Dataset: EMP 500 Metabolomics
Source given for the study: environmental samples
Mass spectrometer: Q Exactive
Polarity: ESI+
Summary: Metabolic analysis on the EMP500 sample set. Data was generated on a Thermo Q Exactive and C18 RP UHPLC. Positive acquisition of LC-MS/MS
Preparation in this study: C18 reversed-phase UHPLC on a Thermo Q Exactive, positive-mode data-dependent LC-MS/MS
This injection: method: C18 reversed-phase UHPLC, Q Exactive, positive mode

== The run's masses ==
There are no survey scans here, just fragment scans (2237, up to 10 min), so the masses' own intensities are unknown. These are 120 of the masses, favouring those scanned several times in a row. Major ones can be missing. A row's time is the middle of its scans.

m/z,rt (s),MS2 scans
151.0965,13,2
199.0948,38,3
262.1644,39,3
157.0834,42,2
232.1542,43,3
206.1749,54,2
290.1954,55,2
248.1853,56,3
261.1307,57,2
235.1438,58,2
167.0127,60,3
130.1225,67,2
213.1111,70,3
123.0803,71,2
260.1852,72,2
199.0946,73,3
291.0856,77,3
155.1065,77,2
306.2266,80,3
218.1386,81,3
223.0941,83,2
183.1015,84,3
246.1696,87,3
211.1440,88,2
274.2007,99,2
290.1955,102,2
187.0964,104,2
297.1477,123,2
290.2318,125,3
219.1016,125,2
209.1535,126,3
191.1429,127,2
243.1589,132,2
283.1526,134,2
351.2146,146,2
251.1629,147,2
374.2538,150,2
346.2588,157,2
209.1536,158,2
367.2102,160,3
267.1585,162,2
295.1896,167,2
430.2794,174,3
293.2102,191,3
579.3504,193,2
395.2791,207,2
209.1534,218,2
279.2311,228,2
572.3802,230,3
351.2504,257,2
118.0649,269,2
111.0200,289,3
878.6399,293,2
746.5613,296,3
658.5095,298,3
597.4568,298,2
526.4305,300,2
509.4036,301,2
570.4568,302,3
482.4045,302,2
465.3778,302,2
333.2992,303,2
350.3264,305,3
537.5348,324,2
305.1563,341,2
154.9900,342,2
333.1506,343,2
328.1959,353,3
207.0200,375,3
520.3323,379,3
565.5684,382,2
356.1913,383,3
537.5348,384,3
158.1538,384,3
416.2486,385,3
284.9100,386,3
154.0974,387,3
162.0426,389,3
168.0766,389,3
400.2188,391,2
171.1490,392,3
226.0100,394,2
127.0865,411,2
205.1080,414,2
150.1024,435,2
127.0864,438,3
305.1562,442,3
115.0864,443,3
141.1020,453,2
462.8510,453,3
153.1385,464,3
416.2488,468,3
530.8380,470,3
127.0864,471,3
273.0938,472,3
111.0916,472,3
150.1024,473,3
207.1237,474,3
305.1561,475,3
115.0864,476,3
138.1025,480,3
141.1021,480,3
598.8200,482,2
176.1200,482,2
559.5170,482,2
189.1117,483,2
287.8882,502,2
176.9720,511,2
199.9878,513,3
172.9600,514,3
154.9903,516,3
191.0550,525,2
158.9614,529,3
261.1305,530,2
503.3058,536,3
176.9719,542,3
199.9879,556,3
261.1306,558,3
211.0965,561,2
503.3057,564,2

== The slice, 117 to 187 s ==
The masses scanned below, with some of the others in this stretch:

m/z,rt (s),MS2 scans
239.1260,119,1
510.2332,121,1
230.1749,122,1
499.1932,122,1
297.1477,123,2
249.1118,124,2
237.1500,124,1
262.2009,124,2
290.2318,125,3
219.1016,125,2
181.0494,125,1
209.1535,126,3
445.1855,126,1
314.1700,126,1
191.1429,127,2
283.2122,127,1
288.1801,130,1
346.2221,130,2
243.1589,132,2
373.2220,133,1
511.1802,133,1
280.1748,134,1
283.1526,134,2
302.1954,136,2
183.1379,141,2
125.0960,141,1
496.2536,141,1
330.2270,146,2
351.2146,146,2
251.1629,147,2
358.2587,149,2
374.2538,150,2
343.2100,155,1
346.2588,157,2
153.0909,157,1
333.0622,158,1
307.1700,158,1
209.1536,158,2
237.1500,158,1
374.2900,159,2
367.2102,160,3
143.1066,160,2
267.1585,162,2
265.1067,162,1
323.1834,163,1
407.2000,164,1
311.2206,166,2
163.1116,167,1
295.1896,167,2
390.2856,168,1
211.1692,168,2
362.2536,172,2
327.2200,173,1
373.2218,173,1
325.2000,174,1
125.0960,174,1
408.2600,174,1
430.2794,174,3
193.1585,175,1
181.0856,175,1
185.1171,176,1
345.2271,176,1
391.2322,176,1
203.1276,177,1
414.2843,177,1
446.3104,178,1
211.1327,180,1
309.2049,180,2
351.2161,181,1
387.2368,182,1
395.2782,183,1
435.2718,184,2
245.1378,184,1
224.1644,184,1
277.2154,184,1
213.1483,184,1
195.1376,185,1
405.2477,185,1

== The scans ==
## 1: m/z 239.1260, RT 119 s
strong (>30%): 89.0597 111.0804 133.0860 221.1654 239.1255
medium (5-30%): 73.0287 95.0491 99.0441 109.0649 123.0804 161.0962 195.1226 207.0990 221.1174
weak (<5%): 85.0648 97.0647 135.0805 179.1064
By mass alone: 89.0597 C4H9O2+, 73.0287 C3H5O2+. Possible markers: 89.0597 (polyethylene glycol unit). No confident formula. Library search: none.

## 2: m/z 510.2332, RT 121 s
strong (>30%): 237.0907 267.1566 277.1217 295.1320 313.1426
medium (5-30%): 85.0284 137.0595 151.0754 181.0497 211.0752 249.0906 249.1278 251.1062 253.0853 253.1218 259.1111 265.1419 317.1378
Assigned product ions: 313.1426 C19H21O4+, 277.1217 C19H17O2+. C25H36NO10+; most likely C25H32O10 as [M+NH4]+. No structure assigned. (p = 0.97)

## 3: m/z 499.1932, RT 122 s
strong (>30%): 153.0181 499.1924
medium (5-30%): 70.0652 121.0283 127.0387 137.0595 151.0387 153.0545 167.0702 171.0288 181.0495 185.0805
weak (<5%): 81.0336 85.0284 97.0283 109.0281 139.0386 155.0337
By mass alone: 70.0652 C4H8N+. Candidate ion formulas, none certain: C22H31N2O11+ 0.12. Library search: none.

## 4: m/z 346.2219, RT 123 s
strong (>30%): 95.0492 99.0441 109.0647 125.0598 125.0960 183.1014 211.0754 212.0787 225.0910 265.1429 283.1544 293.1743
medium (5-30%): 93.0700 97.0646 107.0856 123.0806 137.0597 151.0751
Ion formula probably C17H32NO6+. A better scan would help confirm this. (p = 0.79)

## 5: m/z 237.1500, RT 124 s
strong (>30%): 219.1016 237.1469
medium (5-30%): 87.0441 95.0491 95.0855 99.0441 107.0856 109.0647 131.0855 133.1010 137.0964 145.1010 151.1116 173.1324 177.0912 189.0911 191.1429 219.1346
C14H21O3+; most likely C14H20O3 as [M+H]+. No structure assigned. (p = 0.84)

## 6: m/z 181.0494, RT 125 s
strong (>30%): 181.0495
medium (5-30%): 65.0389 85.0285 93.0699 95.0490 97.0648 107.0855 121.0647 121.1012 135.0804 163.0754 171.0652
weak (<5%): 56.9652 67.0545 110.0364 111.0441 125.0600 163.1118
Neutral losses: C3H2O3 to 95.0490. Tentatively Syringic acid, COc1cc(C(=O)O)cc(OC)c1O (C9H10O5, [M+H-H2O]+). (p = 0.56).
Candidates for C9H10O5 [M+H-H2O]+, with the chance of each:
Syringic acid, COc1cc(C(=O)O)cc(OC)c1O, p=56%
3-Hydroxy-4,5-dimethoxybenzoic acid, COc1cc(C(=O)O)cc(O)c1OC, p=5%
none of these, p=39%

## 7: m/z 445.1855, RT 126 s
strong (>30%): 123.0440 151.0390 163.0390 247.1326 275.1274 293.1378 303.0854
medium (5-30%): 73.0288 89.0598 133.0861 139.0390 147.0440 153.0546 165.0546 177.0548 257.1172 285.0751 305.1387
Fragments: 293.1378 C16H21O5+, 123.0440 C7H7O2+. C24H29O8+; most likely C24H28O8 as [M+H]+. No structure assigned. (p = 0.71)

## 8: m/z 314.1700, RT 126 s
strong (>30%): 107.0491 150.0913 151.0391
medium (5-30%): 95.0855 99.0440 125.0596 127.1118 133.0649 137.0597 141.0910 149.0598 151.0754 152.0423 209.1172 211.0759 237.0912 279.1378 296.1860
By mass alone: 95.0855 C7H11+. No confident formula. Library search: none.

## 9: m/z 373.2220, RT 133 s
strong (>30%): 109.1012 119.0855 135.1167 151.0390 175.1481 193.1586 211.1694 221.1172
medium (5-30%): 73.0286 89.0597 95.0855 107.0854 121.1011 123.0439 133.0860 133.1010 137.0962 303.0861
Neutral losses: C6H10O5 to 211.1694, C6H12O6 to 193.1586. Peaks explained: 135.1167 C10H15+, 109.1012 C8H13+. C19H33O7+; most likely C19H32O7 as [M+H]+. No structure assigned. (p = 0.93).
Candidates for C19H32O7 [M+H]+, with the chance of each:
CC1=CC(=O)CC(C)(C)C1CCC(C)OC1OC(CO)C(O)C(O)C1O, p=12%
none of these, p=88%

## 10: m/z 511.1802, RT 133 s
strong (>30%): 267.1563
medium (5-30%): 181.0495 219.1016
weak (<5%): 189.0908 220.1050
Assigned ions: 219.1016 C13H15O3+, 181.0495 C9H9O4+. Ion formula probably C24H31O12+. Much of the strong signal is not assigned to this ion.

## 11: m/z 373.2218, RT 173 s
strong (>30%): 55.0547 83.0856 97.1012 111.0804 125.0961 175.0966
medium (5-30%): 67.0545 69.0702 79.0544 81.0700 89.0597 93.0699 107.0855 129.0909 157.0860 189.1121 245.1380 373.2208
Fragment formulas: 175.0966 C8H15O4+, 125.0961 C8H13O+, 111.0804 C7H11O+, 97.1012 C7H13+, 83.0856 C6H11+, 55.0547 C4H7+. Ion formula probably C19H33O7+. (p = 0.88)

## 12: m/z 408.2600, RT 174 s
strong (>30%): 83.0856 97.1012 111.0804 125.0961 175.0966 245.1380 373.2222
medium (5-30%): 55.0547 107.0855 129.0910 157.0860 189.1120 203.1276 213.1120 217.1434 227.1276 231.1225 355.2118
C19H38NO8+; most likely C19H34O8 as [M+NH4]+. No structure assigned. (p = 0.99)

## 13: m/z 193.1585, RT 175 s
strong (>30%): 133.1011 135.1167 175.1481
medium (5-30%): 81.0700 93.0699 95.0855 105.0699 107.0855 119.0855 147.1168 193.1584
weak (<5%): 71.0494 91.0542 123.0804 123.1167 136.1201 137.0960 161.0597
Assigned ions: 175.1481 C13H19+, 135.1167 C10H15+, 133.1011 C10H13+. Composition C13H21O+; not identified further. (p = 1.00)

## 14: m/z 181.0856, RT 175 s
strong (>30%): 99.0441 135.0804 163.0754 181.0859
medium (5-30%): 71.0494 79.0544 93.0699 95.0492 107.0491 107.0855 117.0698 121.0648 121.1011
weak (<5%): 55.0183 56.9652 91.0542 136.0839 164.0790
Fragments: 163.0754 C10H11O2+, 135.0804 C9H11O+. Composition C10H13O3+; not identified further. (p = 1.00)

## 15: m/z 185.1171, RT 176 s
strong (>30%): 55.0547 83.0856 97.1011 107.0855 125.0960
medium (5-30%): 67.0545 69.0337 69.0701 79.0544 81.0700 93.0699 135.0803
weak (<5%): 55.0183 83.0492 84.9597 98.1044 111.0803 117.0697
Assigned ions: 125.0960 C8H13O+, 107.0855 C8H11+, 97.1011 C7H13+, 83.0856 C6H11+, 79.0544 C6H7+, 55.0547 C4H7+. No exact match. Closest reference: Azelaic acid, O=C(O)CCCCCCCC(=O)O ([M+H-H2O]+ 171.1016), shifted by +14.0157 (+CH2). Ion formula C10H17O3+. Suggests one more CH2 (methylated form or homolog). The formula is firmer than the structure.

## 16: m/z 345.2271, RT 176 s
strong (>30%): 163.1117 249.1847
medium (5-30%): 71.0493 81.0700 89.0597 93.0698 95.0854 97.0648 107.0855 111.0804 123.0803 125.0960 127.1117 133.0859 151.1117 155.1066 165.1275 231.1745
Peaks explained: 249.1847 C16H25O2+, 163.1117 C11H15O+, 155.1066 C9H15O2+, 151.1117 C10H15O+, 127.1117 C8H15O+, 89.0597 C4H9O2+. C18H33O6+; most likely C18H32O6 as [M+H]+. No structure assigned. (p = 0.96)

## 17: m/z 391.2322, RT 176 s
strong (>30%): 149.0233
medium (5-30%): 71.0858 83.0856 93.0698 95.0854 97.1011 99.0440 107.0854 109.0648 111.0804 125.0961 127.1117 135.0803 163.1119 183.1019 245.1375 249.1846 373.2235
Elutes with scan 12, and the two masses fit one molecule, C19H34O8, as [M+NH4]+ there and [M+H]+ here. From this scan alone: Neutral losses: H2O to 373.2235. Tentatively Hexa(methoxymethyl)melamine, COCN(COC)c1nc(N(COC)COC)nc(N(COC)COC)n1 (C15H30N6O6, [M+H]+). A better scan would help confirm this. (p = 0.67).
Candidates for C15H30N6O6 [M+H]+, with the chance of each:
Hexa(methoxymethyl)melamine, COCN(COC)c1nc(N(COC)COC)nc(N(COC)COC)n1, p=67%
none of these, p=33%

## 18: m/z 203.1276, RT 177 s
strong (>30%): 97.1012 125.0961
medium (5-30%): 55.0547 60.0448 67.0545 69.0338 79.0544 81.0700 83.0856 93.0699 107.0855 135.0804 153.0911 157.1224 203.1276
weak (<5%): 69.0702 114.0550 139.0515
Assigned product ions: 125.0961 C8H13O+, 107.0855 C8H11+, 97.1012 C7H13+. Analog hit: Azelaic acid | O=C(O)CCCCCCCC(=O)O | [M+H]+ | delta +14.0157 | +CH2. Ion C10H19O4+, neutral C10H18O4. Likely change: one more CH2 (methylated form or homolog).

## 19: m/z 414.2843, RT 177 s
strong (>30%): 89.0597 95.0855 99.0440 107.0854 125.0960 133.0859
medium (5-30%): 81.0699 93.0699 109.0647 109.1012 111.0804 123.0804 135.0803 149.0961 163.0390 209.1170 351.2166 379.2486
Assigned product ions: 125.0960 C8H13O+, 107.0854 C8H11+. C22H40NO6+; most likely C22H36O6 as [M+NH4]+. No structure assigned. (p = 0.91)

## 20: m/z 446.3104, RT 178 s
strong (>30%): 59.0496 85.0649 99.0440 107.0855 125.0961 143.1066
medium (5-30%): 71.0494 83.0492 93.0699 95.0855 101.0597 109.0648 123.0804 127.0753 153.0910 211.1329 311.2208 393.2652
Assigned product ions: 143.1066 C8H15O2+, 125.0961 C8H13O+, 107.0855 C8H11+, 59.0496 C3H7O+. C23H44NO7+; most likely C23H40O7 as [M+NH4]+. No structure assigned. (p = 0.92)

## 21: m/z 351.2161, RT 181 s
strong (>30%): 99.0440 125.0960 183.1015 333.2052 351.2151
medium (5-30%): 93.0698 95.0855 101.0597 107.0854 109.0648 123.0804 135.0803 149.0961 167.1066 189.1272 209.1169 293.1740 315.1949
Fragment formulas: 183.1015 C10H15O3+, 99.0440 C5H7O2+. Composition C20H31O5+; not identified further. (p = 1.00)

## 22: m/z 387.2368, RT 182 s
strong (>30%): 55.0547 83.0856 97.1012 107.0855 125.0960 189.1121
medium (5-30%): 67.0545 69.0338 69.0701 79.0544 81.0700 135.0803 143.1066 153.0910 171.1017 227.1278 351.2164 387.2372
Fragment formulas: 189.1121 C9H17O4+, 125.0960 C8H13O+, 97.1012 C7H13+, 55.0547 C4H7+. Composition C20H35O7+; not identified further. (p = 1.00)

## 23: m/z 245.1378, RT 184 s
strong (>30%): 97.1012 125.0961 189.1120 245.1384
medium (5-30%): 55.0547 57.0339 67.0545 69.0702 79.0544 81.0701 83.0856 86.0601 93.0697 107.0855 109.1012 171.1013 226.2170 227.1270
Assigned product ions: 189.1120 C9H17O4+, 125.0961 C8H13O+, 97.1012 C7H13+, 83.0856 C6H11+. Composition C12H21O5+; not identified further. (p = 1.00)

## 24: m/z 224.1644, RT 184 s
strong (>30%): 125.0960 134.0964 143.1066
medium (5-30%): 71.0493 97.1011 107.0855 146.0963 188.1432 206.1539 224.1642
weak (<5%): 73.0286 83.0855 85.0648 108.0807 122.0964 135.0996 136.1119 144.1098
Fragment formulas: 206.1539 C13H20NO+, 188.1432 C13H18N+, 143.1066 C8H15O2+, 134.0964 C9H12N+, 125.0960 C8H13O+, 107.0855 C8H11+. Composition C13H22NO2+; not identified further. (p = 1.00)

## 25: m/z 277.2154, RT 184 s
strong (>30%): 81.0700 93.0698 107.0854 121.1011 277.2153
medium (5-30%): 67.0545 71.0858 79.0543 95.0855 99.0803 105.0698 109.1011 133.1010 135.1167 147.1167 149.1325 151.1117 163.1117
Peaks explained: 107.0854 C8H11+, 93.0698 C7H9+, 81.0700 C6H9+. Composition C18H29O2+; not identified further. (p = 1.00)

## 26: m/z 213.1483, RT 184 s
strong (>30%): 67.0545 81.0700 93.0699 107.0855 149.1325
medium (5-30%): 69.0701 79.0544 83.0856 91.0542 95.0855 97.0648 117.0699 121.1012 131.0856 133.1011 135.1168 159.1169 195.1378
Peaks explained: 149.1325 C11H17+, 107.0855 C8H11+, 95.0855 C7H11+, 93.0699 C7H9+, 81.0700 C6H9+, 67.0545 C5H7+. Composition C12H21O3+; not identified further. (p = 1.00)

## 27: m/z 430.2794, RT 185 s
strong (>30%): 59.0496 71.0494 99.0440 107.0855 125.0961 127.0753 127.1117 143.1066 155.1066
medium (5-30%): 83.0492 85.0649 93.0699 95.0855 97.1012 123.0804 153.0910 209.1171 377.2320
Peaks explained: 143.1066 C8H15O2+, 125.0961 C8H13O+. C22H40NO7+; most likely C22H36O7 as [M+NH4]+. No structure assigned. (p = 0.97)

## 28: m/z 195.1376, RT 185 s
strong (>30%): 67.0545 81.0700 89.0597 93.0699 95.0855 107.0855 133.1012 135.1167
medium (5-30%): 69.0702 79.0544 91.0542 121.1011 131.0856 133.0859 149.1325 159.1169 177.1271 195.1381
Fragment formulas: 93.0699 C7H9+, 81.0700 C6H9+. Composition C12H19O2+; not identified further. (p = 1.00)

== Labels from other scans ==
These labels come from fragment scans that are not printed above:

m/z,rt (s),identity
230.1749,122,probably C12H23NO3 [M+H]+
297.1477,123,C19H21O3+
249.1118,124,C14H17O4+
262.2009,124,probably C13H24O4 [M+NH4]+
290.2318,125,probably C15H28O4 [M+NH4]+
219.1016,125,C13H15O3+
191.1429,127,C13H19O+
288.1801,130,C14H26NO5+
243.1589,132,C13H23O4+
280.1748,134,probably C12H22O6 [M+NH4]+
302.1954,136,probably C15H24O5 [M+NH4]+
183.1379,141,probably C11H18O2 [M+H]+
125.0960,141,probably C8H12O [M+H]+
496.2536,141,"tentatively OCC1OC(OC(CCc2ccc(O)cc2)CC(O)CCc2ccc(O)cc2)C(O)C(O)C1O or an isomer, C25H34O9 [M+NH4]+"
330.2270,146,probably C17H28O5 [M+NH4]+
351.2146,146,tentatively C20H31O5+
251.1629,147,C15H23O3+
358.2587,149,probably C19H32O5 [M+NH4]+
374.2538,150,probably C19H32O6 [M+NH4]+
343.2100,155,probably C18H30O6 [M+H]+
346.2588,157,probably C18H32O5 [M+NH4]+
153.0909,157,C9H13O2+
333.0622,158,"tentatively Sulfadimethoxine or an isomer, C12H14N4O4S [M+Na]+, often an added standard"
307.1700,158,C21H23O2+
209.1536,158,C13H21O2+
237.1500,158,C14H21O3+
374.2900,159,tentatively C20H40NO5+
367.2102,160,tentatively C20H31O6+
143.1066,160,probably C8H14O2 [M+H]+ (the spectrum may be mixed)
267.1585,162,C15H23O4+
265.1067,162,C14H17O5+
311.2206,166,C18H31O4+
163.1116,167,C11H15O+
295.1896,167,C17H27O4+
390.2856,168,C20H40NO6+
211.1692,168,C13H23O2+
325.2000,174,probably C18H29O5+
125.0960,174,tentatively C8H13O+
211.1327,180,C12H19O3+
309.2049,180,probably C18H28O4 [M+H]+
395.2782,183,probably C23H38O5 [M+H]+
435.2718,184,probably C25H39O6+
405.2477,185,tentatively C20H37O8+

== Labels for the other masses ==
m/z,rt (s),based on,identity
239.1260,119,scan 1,unassigned
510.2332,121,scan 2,probably C25H32O10 [M+NH4]+
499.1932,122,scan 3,unassigned
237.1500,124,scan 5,probably C14H20O3 [M+H]+
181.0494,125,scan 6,"tentatively Syringic acid, C9H10O5 [M+H-H2O]+"
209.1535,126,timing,probably [M+H-2H2O]+ of the molecule that gives 262.2009 (C13H24O4)
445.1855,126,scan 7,probably C24H28O8 [M+H]+
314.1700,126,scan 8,unassigned
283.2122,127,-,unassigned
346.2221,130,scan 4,tentatively C17H32NO6+
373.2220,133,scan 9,probably C19H32O7 [M+H]+
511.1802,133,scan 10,tentatively C24H31O12+ (the spectrum may be mixed)
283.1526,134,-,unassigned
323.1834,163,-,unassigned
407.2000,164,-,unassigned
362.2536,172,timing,probably [M+NH4]+ of the molecule that gives 345.2271 (C18H32O6)
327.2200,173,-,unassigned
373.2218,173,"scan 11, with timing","tentatively C19H33O7+, though it may just be [M+H-H2O]+ of the molecule that gives 391.2322 (tentatively Hexa(methoxymethyl)melamine), usually a lab contaminant"
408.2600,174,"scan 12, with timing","probably C19H34O8 [M+NH4]+, though it may just be [M+NH4]+ of the molecule that gives 391.2322 (tentatively Hexa(methoxymethyl)melamine), usually a lab contaminant"
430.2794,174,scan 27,probably C22H36O7 [M+NH4]+
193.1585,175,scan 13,C13H21O+
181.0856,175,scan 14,C10H13O3+
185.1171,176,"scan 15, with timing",probably [M+H-H2O]+ of the molecule that gives 203.1276 (C10H18O4)
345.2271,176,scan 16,probably C18H32O6 [M+H]+
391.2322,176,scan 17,"tentatively Hexa(methoxymethyl)melamine, C15H30N6O6 [M+H]+, usually a lab contaminant"
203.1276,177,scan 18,probably C10H18O4 [M+H]+
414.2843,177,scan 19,probably C22H36O6 [M+NH4]+
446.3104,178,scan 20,probably C23H40O7 [M+NH4]+
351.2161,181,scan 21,C20H31O5+
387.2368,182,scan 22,C20H35O7+
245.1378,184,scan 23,C12H21O5+
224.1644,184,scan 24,C13H22NO2+
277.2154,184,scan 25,C18H29O2+
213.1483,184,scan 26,C12H21O3+
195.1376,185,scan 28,C12H19O2+

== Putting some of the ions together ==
- At 124 s, 2 masses probably come from one molecule, C13H24O4: 262.2009 [M+NH4]+ and 209.1535 [M+H-2H2O]+.
- At 176 s, 2 masses probably come from one molecule, C18H32O6: 345.2271 [M+H]+ and 362.2536 [M+NH4]+.
- At 177 s, 2 masses probably come from one molecule, C10H18O4: 203.1276 [M+H]+ and 185.1171 [M+H-H2O]+.